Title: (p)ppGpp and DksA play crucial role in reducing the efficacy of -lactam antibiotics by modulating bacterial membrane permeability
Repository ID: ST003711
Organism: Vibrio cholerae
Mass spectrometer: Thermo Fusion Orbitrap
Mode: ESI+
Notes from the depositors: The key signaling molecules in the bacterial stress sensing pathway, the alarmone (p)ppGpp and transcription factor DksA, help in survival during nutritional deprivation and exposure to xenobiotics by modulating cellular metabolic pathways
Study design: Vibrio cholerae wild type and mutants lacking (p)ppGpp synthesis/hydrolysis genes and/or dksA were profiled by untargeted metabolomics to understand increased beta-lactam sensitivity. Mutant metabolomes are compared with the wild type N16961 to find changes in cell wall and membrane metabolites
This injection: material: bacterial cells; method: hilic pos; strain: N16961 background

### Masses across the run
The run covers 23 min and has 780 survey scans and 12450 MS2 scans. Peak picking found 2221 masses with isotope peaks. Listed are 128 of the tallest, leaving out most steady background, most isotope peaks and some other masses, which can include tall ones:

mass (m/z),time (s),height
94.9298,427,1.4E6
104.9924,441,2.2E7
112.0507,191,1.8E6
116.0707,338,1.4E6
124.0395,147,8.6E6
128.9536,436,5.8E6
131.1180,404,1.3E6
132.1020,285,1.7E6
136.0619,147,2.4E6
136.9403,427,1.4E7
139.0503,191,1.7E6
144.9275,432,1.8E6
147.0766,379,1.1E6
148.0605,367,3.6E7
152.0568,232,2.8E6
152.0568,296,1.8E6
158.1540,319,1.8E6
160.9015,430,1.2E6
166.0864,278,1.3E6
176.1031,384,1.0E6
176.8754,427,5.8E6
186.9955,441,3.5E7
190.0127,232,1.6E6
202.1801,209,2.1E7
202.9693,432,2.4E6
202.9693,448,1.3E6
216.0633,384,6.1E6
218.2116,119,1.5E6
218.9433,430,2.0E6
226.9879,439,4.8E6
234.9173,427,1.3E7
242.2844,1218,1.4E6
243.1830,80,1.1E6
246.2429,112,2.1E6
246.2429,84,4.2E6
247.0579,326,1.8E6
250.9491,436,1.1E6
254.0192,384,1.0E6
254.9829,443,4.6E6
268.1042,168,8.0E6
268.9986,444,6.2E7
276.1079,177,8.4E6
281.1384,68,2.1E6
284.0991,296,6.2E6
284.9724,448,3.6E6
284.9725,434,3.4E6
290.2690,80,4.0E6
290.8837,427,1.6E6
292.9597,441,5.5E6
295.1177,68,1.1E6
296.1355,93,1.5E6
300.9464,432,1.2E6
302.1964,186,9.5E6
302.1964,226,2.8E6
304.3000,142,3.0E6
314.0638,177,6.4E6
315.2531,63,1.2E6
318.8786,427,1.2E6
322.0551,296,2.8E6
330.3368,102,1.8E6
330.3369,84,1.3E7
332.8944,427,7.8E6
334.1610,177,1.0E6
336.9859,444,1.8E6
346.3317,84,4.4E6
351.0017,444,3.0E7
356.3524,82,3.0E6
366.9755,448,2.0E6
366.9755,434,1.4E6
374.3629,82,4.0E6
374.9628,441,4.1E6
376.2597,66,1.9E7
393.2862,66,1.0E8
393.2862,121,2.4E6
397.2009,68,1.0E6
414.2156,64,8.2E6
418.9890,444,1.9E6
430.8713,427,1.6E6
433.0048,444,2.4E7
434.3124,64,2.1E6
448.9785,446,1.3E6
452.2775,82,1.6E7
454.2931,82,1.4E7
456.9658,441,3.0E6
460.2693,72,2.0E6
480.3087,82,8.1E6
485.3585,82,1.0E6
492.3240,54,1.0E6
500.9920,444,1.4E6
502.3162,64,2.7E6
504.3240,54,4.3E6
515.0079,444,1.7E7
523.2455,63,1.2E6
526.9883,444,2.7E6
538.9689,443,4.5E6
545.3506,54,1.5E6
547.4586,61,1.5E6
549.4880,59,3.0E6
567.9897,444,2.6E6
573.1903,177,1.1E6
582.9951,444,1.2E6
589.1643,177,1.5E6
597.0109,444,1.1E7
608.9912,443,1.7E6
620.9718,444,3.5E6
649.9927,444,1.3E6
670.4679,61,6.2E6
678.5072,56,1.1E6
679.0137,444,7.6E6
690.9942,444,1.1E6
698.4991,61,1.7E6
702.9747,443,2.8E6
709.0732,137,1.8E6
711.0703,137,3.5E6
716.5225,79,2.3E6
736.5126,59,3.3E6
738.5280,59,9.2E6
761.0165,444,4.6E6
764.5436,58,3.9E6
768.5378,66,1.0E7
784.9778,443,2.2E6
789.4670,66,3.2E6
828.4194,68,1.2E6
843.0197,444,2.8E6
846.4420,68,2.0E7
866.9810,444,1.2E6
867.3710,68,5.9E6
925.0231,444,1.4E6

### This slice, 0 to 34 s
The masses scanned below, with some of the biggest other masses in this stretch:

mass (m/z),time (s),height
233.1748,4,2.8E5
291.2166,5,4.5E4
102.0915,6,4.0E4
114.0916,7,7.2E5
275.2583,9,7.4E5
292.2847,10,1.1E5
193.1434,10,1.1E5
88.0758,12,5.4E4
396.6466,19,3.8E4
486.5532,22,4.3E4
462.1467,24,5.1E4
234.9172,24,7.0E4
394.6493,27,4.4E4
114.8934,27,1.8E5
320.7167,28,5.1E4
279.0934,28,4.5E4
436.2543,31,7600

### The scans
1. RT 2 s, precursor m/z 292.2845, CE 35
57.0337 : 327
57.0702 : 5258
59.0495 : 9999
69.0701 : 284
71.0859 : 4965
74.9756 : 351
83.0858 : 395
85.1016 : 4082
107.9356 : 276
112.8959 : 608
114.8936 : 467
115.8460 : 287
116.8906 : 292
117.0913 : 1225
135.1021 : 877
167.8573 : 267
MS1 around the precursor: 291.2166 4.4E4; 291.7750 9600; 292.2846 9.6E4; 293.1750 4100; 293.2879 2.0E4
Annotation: C16H38NO3+; most likely C16H34O3 as [M+NH4]+. No structure assigned. (p = 0.95).
Assigned peaks:
  57.0702: C4H9+
  59.0495: C3H7O+
  71.0859: C5H11+
  85.1016: C6H13+
  117.0913: C6H13O2+
  135.1021: C6H15O3+ (C10H23N lost)

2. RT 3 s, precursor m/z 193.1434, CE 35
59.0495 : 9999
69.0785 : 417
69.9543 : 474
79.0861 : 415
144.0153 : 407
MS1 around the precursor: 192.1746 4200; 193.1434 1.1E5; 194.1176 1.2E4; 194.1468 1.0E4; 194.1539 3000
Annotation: Ion formula C9H21O4+; adduct and structure open. (p = 0.97).
Assigned peaks:
  59.0495: C3H7O+ (C6H14O3 lost)

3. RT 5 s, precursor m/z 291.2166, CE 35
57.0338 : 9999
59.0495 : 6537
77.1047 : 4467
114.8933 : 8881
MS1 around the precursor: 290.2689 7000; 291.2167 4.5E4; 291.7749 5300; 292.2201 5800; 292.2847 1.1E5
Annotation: Ion formula C15H31O5+; adduct and structure open. (p = 0.95).
Assigned peaks:
  57.0338: C3H5O+
  59.0495: C3H7O+

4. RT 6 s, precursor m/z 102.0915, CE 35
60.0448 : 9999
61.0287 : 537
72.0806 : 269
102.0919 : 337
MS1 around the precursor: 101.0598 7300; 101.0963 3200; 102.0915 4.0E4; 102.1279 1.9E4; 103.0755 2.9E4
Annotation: Ion formula C5H12NO+; adduct and structure open. (p = 1.00).
Assigned peaks:
  60.0448: C2H6NO+ (C3H6 lost)
  102.0919: C5H12NO+ (precursor)

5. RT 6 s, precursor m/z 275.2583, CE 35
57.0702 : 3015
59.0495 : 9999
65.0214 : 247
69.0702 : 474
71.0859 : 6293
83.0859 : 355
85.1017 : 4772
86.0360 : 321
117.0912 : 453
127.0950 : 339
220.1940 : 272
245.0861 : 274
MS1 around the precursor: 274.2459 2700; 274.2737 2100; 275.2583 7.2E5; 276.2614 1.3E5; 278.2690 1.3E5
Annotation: C16H35O3+; most likely C16H34O3 as [M+H]+. No structure assigned. (p = 0.99).
Assigned peaks:
  57.0702: C4H9+
  59.0495: C3H7O+
  69.0702: C5H9+
  71.0859: C5H11+
  85.1017: C6H13+ (C10H22O3 lost)
  117.0912: C6H13O2+ (C10H22O lost)
Chance of each structure for C16H34O3 [M+H]+:
  1-(1-decoxypropan-2-yloxy)propan-2-ol, CCCCCCCCCCOCC(C)OCC(C)O 0.11
  CC(C)CCCC(C)CCOCC(C)OCC(C)O (in silico) 0.08
  none of these 0.81

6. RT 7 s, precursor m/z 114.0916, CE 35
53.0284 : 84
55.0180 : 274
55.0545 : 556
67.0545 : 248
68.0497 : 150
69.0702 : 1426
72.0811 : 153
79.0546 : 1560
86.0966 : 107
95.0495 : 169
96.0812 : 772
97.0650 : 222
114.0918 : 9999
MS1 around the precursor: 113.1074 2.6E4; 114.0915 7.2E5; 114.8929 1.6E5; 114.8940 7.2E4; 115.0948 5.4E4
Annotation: Ion formula C6H12NO+; adduct and structure open. (p = 1.00).
Assigned peaks:
  55.0180: C3H3O+ (C3H9N lost)
  55.0545: C4H7+ (C2H5NO lost)
  67.0545: C5H7+ (CH5NO lost)
  68.0497: C4H6N+ (C2H6O lost)
  69.0702: C5H9+ (CH3NO lost)
  72.0811: C4H10N+ (C2H2O lost)
  79.0546: C6H7+ (H2O + NH3 lost)
  86.0966: C5H12N+ (CO lost)
  96.0812: C6H10N+ (H2O lost)
  97.0650: C6H9O+ (NH3 lost)
  114.0918: C6H12NO+ (precursor)

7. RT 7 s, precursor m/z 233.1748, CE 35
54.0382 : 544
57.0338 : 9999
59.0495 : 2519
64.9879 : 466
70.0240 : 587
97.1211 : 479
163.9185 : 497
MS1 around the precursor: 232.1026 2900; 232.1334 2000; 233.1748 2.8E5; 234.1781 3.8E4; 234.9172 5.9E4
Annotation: Ion formula C12H25O4+; adduct and structure open. (p = 0.92).
Assigned peaks:
  57.0338: C3H5O+ (C9H20O3 lost)
  59.0495: C3H7O+ (C9H18O3 lost)
Chance of each structure for C12H26O5 [M+H-H2O]+:
  Tetrapropylene glycol, CC(O)COC(C)COC(C)COC(C)CO 0.12
  none of these 0.88

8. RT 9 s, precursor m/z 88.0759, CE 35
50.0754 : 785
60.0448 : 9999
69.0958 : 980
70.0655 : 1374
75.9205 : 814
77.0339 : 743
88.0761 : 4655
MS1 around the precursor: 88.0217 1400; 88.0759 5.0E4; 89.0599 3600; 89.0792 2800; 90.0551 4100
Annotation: C4H10NO+; most likely C4H9NO as [M+H]+. No structure assigned. (p = 0.96).
Assigned peaks:
  60.0448: C2H6NO+ (C2H4 lost)
  70.0655: C4H8N+ (H2O lost)
  88.0761: C4H10NO+ (precursor)

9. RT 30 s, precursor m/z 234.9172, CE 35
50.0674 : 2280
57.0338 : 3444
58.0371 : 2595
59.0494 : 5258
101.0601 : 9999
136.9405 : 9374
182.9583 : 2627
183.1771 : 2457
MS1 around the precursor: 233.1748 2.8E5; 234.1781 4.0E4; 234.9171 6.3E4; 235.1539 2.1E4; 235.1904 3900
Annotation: Mass differences fit H3PO4 to 136.9405. The spectrum may be mixed.

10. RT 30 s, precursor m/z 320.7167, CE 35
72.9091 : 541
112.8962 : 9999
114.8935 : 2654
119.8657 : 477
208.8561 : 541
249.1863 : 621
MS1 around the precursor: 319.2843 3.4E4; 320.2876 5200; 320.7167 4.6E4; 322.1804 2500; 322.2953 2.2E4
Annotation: Reads as inorganic or metal-containing ion. (p = 0.65)

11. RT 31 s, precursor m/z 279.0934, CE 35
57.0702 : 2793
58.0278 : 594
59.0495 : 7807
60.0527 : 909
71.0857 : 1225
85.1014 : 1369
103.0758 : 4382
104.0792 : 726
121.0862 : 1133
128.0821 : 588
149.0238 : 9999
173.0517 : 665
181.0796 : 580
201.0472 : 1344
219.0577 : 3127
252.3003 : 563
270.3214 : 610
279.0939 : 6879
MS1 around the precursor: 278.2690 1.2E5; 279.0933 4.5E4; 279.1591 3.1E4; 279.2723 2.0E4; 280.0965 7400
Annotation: Ion formula probably C18H16OP+. The spectrum may be mixed.

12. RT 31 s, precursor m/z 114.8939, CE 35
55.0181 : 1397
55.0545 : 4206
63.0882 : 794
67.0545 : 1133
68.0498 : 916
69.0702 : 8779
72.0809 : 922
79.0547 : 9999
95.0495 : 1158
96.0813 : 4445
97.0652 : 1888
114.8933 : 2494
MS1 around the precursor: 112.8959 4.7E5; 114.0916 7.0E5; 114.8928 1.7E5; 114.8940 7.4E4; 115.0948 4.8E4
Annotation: Unknown.

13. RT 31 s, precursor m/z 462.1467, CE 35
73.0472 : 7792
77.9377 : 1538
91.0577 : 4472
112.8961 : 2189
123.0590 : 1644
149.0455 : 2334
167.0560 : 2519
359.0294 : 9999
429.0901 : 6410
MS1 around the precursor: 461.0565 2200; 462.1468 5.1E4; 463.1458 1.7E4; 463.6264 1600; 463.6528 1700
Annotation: Reads as siloxane background ion. (p = 0.95)

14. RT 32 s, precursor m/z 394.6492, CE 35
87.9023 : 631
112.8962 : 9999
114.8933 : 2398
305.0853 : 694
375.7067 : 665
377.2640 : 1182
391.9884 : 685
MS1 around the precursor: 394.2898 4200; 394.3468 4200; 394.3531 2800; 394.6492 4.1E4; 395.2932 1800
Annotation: Reads as inorganic or metal-containing ion. This scan alone may not settle the call. (p = 0.78)

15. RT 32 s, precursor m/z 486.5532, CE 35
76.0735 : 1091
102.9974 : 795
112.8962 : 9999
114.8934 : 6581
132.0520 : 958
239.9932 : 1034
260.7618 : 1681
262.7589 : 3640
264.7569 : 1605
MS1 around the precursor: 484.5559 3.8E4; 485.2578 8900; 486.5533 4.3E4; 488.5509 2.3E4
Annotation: Reads as inorganic or metal-containing ion. (p = 0.80)

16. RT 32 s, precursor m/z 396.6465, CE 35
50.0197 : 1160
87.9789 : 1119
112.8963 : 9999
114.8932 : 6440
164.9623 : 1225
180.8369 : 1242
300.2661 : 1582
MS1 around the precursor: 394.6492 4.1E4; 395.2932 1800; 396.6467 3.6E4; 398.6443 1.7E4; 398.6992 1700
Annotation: Reads as inorganic or metal-containing ion. (p = 0.65)

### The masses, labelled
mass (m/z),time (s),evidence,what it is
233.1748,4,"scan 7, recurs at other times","C12H25O4+ (perhaps background, or a peak's tail)"
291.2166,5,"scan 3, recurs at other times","C15H31O5+ (perhaps background, or a peak's tail)"
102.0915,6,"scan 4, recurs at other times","C5H12NO+ (perhaps background, or a peak's tail)"
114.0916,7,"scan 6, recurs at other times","C6H12NO+ (perhaps background, or a peak's tail)"
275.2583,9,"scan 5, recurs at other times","probably C16H34O3 [M+H]+ (perhaps background, or a peak's tail)"
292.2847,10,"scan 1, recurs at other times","probably C16H34O3 [M+NH4]+ (perhaps background, or a peak's tail)"
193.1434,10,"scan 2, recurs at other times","C9H21O4+ (perhaps background, or a peak's tail)"
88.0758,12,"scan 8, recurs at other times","probably C4H9NO [M+H]+ (perhaps background, or a peak's tail)"
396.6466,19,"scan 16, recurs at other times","probably an inorganic or metal-containing ion (perhaps background, or a peak's tail)"
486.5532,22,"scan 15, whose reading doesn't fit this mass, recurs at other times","unknown (perhaps background, or a peak's tail)"
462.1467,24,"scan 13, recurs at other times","probably a siloxane background ion (perhaps background, or a peak's tail)"
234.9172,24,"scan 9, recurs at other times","unknown (perhaps background, or a peak's tail)"
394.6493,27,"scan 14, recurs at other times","probably an inorganic or metal-containing ion (perhaps background, or a peak's tail)"
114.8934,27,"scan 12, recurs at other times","unknown (perhaps background, or a peak's tail)"
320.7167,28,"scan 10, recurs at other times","probably an inorganic or metal-containing ion (perhaps background, or a peak's tail)"
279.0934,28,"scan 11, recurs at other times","tentatively C18H16OP+ (the spectrum may be mixed) (perhaps background, or a peak's tail)"
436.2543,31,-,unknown